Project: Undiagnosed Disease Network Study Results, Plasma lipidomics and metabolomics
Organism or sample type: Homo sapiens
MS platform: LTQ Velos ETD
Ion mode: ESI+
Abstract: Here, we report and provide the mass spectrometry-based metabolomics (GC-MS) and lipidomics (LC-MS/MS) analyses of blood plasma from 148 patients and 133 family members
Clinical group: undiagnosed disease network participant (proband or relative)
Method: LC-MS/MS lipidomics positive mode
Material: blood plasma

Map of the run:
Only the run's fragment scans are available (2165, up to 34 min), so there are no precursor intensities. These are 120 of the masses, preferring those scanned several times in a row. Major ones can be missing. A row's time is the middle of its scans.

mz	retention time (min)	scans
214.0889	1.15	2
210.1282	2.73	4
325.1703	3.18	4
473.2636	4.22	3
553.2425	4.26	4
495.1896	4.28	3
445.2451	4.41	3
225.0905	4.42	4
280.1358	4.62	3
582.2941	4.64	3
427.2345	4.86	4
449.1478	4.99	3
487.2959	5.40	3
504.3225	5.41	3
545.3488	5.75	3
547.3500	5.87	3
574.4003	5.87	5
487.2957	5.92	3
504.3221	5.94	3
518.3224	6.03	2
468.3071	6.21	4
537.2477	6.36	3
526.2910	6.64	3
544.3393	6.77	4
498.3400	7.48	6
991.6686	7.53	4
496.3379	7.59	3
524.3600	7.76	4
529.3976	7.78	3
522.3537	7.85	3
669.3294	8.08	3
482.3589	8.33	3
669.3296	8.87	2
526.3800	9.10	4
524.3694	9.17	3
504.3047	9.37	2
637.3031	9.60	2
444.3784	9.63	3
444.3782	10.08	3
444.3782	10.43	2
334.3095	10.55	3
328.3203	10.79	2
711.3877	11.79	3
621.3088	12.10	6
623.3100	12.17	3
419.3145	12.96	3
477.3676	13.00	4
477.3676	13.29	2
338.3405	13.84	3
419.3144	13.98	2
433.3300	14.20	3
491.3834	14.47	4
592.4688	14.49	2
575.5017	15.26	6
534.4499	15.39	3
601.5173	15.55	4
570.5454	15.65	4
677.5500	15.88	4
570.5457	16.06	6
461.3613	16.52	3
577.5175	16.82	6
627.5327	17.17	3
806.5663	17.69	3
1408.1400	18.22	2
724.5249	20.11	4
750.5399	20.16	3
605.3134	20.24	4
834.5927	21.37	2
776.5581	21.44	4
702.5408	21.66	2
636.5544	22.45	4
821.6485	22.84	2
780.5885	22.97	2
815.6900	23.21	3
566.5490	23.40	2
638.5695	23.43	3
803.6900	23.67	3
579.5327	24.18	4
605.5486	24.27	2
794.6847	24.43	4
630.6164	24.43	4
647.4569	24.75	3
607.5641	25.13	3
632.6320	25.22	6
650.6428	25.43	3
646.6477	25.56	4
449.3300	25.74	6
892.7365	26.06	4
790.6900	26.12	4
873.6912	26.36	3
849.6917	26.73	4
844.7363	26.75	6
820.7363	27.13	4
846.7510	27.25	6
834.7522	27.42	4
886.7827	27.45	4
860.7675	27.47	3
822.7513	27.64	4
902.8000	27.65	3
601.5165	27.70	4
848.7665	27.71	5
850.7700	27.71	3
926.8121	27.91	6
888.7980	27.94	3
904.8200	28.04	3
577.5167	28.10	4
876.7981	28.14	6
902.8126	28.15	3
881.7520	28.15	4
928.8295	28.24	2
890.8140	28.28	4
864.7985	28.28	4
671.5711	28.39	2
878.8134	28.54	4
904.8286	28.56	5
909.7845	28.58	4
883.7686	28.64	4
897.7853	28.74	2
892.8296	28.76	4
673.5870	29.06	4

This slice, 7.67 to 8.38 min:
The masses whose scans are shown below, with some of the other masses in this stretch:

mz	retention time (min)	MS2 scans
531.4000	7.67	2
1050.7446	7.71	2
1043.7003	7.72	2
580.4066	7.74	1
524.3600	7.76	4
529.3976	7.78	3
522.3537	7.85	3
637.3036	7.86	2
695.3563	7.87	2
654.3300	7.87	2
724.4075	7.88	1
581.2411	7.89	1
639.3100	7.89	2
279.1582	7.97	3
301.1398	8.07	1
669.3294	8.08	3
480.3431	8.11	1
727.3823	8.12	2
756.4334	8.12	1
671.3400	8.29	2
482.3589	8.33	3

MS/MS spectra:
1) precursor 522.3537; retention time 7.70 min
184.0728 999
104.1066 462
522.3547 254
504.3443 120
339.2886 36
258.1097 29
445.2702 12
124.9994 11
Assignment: lysophosphatidylcholine; LPC 18:1; C26H52NO7P; [M+H]+.
Peak assignments: 104.1066: C5H14NO+; 184.0728: C5H15NO4P+; 504.3443: C26H51NO6P+ loss of H2O; 522.3547: C26H53NO7P+ precursor

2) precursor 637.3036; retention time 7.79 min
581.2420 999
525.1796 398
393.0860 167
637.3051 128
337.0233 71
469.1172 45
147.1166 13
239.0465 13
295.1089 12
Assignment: Ion formula probably C33H51O8P2+. Another ion of the same compound would help confirm this.
Peak assignments: 337.0233: C11H15O8P2+; 393.0860: C15H23O8P2+; 469.1172: C21H27O8P2+; 525.1796: C25H35O8P2+; 581.2420: C29H43O8P2+ loss of C4H8; 637.3051: C33H51O8P2+ precursor

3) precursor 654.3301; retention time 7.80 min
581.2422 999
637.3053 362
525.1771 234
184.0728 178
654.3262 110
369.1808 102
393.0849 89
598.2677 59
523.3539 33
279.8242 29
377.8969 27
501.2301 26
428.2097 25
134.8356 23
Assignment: Ion formula probably C33H54NO8P2+.
Chance of each structure for C33H50O8P2 [M+NH4]+: 0.33 CC(C)(C)c1ccc(OP2(=O)OCC3(CO2)COP(=O)(Oc2ccc(C(C)(C)C)cc2C(C)(C)C)OC3)c(C(C)(C)C)c1; 0.67 not listed
Peak assignments: 184.0728: C5H15NO4P+; 369.1808: C19H30O5P+; 393.0849: C15H23O8P2+; 525.1771: C25H35O8P2+; 581.2422: C29H43O8P2+ loss of C4H11N; 598.2677: C29H46NO8P2+ loss of C4H8; 637.3053: C33H51O8P2+ loss of NH3; 654.3262: C33H54NO8P2+ precursor

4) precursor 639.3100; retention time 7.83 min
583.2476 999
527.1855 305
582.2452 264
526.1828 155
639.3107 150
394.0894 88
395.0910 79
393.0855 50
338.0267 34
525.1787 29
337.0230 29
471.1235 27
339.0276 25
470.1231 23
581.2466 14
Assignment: Mass differences fit C4H8 to 583.2476. Ranked ion formulas (unconfirmed): C31H47N2O12+, score 0.18.

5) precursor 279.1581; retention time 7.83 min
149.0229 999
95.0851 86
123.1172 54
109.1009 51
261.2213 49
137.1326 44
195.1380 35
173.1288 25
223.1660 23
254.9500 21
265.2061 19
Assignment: [M+H]+ of C16H22O4; a weak lead is Dibutyl phthalate, CCCCOC(=O)c1ccccc1C(=O)OCCCC or something close to it. Likely class: Benzene and substituted derivatives.
Peak assignments: 95.0851: C7H11+; 109.1009: C8H13+; 123.1172: C9H15+; 137.1326: C10H17+; 149.0229: C8H5O3+

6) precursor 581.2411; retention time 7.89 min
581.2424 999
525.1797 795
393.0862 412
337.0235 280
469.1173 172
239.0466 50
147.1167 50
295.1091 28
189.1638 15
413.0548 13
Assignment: Mass differences fit C4H8 to 525.1797. Small ions: 147.1167 C11H15+. Ranked ion formulas (unconfirmed): C29H43O8P2+, score 0.20.

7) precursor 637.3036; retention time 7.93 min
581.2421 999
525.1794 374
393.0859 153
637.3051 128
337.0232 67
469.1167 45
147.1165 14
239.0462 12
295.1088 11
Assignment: Ion formula probably C33H51O8P2+. Another ion of the same compound would help confirm this.
Peak assignments: 337.0232: C11H15O8P2+; 393.0859: C15H23O8P2+; 469.1167: C21H27O8P2+; 525.1794: C25H35O8P2+; 581.2421: C29H43O8P2+ loss of C4H8; 637.3051: C33H51O8P2+ precursor

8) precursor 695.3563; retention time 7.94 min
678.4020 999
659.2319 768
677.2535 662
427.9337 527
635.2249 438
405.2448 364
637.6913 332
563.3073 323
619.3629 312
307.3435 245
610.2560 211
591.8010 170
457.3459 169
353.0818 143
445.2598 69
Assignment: Ion formula probably C35H57N2O8P2+. Another ion of the same compound would help confirm this. Some main peaks are unassigned, so the spectrum may be mixed.

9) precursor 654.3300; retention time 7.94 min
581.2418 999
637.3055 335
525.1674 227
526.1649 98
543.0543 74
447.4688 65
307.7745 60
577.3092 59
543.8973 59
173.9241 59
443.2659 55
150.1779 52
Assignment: [M+NH4]+ of C33H50O8P2; a weak lead is CC(C)(C)c1ccc(OP2(=O)OCC3(CO2)COP(=O)(Oc2ccc(C(C)(C)C)cc2C(C)(C)C)OC3)c(C(C)(C)C)c1 or something close to it.
Chance of each structure for C33H50O8P2 [M+NH4]+: 0.39 CC(C)(C)c1ccc(OP2(=O)OCC3(CO2)COP(=O)(Oc2ccc(C(C)(C)C)cc2C(C)(C)C)OC3)c(C(C)(C)C)c1; 0.61 not listed
Peak assignments: 581.2418: C29H43O8P2+ loss of C4H11N; 637.3055: C33H51O8P2+ loss of NH3

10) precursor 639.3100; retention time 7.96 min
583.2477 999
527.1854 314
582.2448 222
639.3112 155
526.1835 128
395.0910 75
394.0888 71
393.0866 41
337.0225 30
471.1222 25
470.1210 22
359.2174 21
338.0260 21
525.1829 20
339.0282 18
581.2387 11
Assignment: Mass differences fit C4H8 to 583.2477. Ranked ion formulas (unconfirmed): C31H47N2O12+, score 0.16.

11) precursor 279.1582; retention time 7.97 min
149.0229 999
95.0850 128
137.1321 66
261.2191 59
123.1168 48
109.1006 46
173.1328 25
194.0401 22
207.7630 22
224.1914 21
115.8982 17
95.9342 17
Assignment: [M+H]+ of C16H22O4; a weak lead is Dibutyl phthalate, CCCCOC(=O)c1ccccc1C(=O)OCCCC or something close to it.
Peak assignments: 95.0850: C7H11+; 109.1006: C8H13+; 123.1168: C9H15+; 137.1321: C10H17+; 149.0229: C8H5O3+

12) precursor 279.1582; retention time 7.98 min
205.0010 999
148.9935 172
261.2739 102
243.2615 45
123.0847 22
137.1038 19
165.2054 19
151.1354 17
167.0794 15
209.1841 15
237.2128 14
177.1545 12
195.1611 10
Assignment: The ion is C16H23O4+. A better scan would help confirm this. Some main peaks are unassigned, so the spectrum may be mixed.

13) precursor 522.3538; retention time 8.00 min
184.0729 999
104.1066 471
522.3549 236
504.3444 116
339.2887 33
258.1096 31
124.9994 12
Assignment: Fragments are those of a lysophosphatidylcholine. Mass fits LPC 18:1, C26H52NO7P, as [M+H]+.
Peak assignments: 104.1066: C5H14NO+; 184.0729: C5H15NO4P+; 504.3444: C26H51NO6P+ loss of H2O; 522.3549: C26H53NO7P+ precursor

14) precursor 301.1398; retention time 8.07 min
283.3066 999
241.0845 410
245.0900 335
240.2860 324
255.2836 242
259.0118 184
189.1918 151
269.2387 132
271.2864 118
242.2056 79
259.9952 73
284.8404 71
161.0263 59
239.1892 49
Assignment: The ion is C16H22NaO4+. Another ion of the same compound would help confirm this.

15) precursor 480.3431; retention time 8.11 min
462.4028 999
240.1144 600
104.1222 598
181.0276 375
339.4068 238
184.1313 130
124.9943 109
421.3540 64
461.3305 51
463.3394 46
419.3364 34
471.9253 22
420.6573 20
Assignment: Ion formula probably C24H51NO6P+.

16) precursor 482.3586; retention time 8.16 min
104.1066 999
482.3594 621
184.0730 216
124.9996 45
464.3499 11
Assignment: Likely the lipid LPC O-16:0 (C24H52NO6P, [M+H]+).
Peak assignments: 104.1066: C5H14NO+; 124.9996: C2H6O4P+; 184.0730: C5H15NO4P+; 482.3594: C24H53NO6P+ precursor

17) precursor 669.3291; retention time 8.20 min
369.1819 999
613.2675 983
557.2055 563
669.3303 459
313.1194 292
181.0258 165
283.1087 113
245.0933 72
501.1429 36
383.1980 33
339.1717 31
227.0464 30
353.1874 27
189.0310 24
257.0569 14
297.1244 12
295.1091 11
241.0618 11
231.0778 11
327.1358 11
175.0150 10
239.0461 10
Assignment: Mass differences fit C4H8 to 613.2675. Ranked ion formulas (unconfirmed): C34H55O9P2+, score 0.23.

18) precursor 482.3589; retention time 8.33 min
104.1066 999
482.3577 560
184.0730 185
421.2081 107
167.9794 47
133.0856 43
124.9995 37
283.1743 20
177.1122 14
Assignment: A weak lead: LPC O-16:0, C24H52NO6P, [M+H]+.
Peak assignments: 104.1066: C5H14NO+; 184.0730: C5H15NO4P+; 482.3577: C24H53NO6P+ precursor

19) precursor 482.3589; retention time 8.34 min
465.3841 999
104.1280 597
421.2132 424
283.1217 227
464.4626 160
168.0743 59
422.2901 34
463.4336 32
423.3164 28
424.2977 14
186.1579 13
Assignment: The ion is C24H53NO6P+. A better scan would help confirm this. Some main peaks are unassigned, so the spectrum may be mixed.

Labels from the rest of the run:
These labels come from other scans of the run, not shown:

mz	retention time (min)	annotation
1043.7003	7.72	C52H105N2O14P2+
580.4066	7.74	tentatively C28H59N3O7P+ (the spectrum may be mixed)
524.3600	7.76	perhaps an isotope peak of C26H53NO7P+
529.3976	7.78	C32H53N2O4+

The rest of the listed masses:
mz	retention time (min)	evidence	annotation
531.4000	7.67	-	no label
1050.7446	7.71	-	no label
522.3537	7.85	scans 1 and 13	LPC 18:1, C26H52NO7P [M+H]+
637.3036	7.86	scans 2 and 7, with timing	probably [M+H]+ of the molecule that gives 654.3300 (C33H50O8P2), usually a lab contaminant
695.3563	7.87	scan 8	tentatively C35H57N2O8P2+ (the spectrum may be mixed)
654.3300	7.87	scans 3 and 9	tentatively CC(C)(C)c1ccc(OP2(=O)OCC3(CO2)COP(=O)(Oc2ccc(C(C)(C)C)cc2C(C)(C)C)OC3)c(C(C)(C)C)c1 or an isomer, C33H50O8P2 [M+NH4]+, usually a lab contaminant
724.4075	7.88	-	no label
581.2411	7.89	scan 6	no label
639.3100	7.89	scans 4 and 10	no label
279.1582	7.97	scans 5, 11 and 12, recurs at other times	tentatively Dibutyl phthalate or an isomer, C16H22O4 [M+H]+, usually a lab contaminant (perhaps background, or a peak's tail)
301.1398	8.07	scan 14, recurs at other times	probably C16H22NaO4+ (perhaps background, or a peak's tail)
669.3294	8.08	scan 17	no label
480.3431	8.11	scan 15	tentatively C24H51NO6P+
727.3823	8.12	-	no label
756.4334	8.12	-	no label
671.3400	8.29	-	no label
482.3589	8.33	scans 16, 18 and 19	likely LPC O-16:0, C24H52NO6P [M+H]+

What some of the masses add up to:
- At 7.87 min, 2 masses probably come from one molecule, tentatively CC(C)(C)c1ccc(OP2(=O)OCC3(CO2)COP(=O)(Oc2ccc(C(C)(C)C)cc2C(C)(C)C)OC3)c(C(C)(C)C)c1 or an isomer (C33H50O8P2), usually a lab contaminant: 654.3300 [M+NH4]+ and 637.3036 [M+H]+.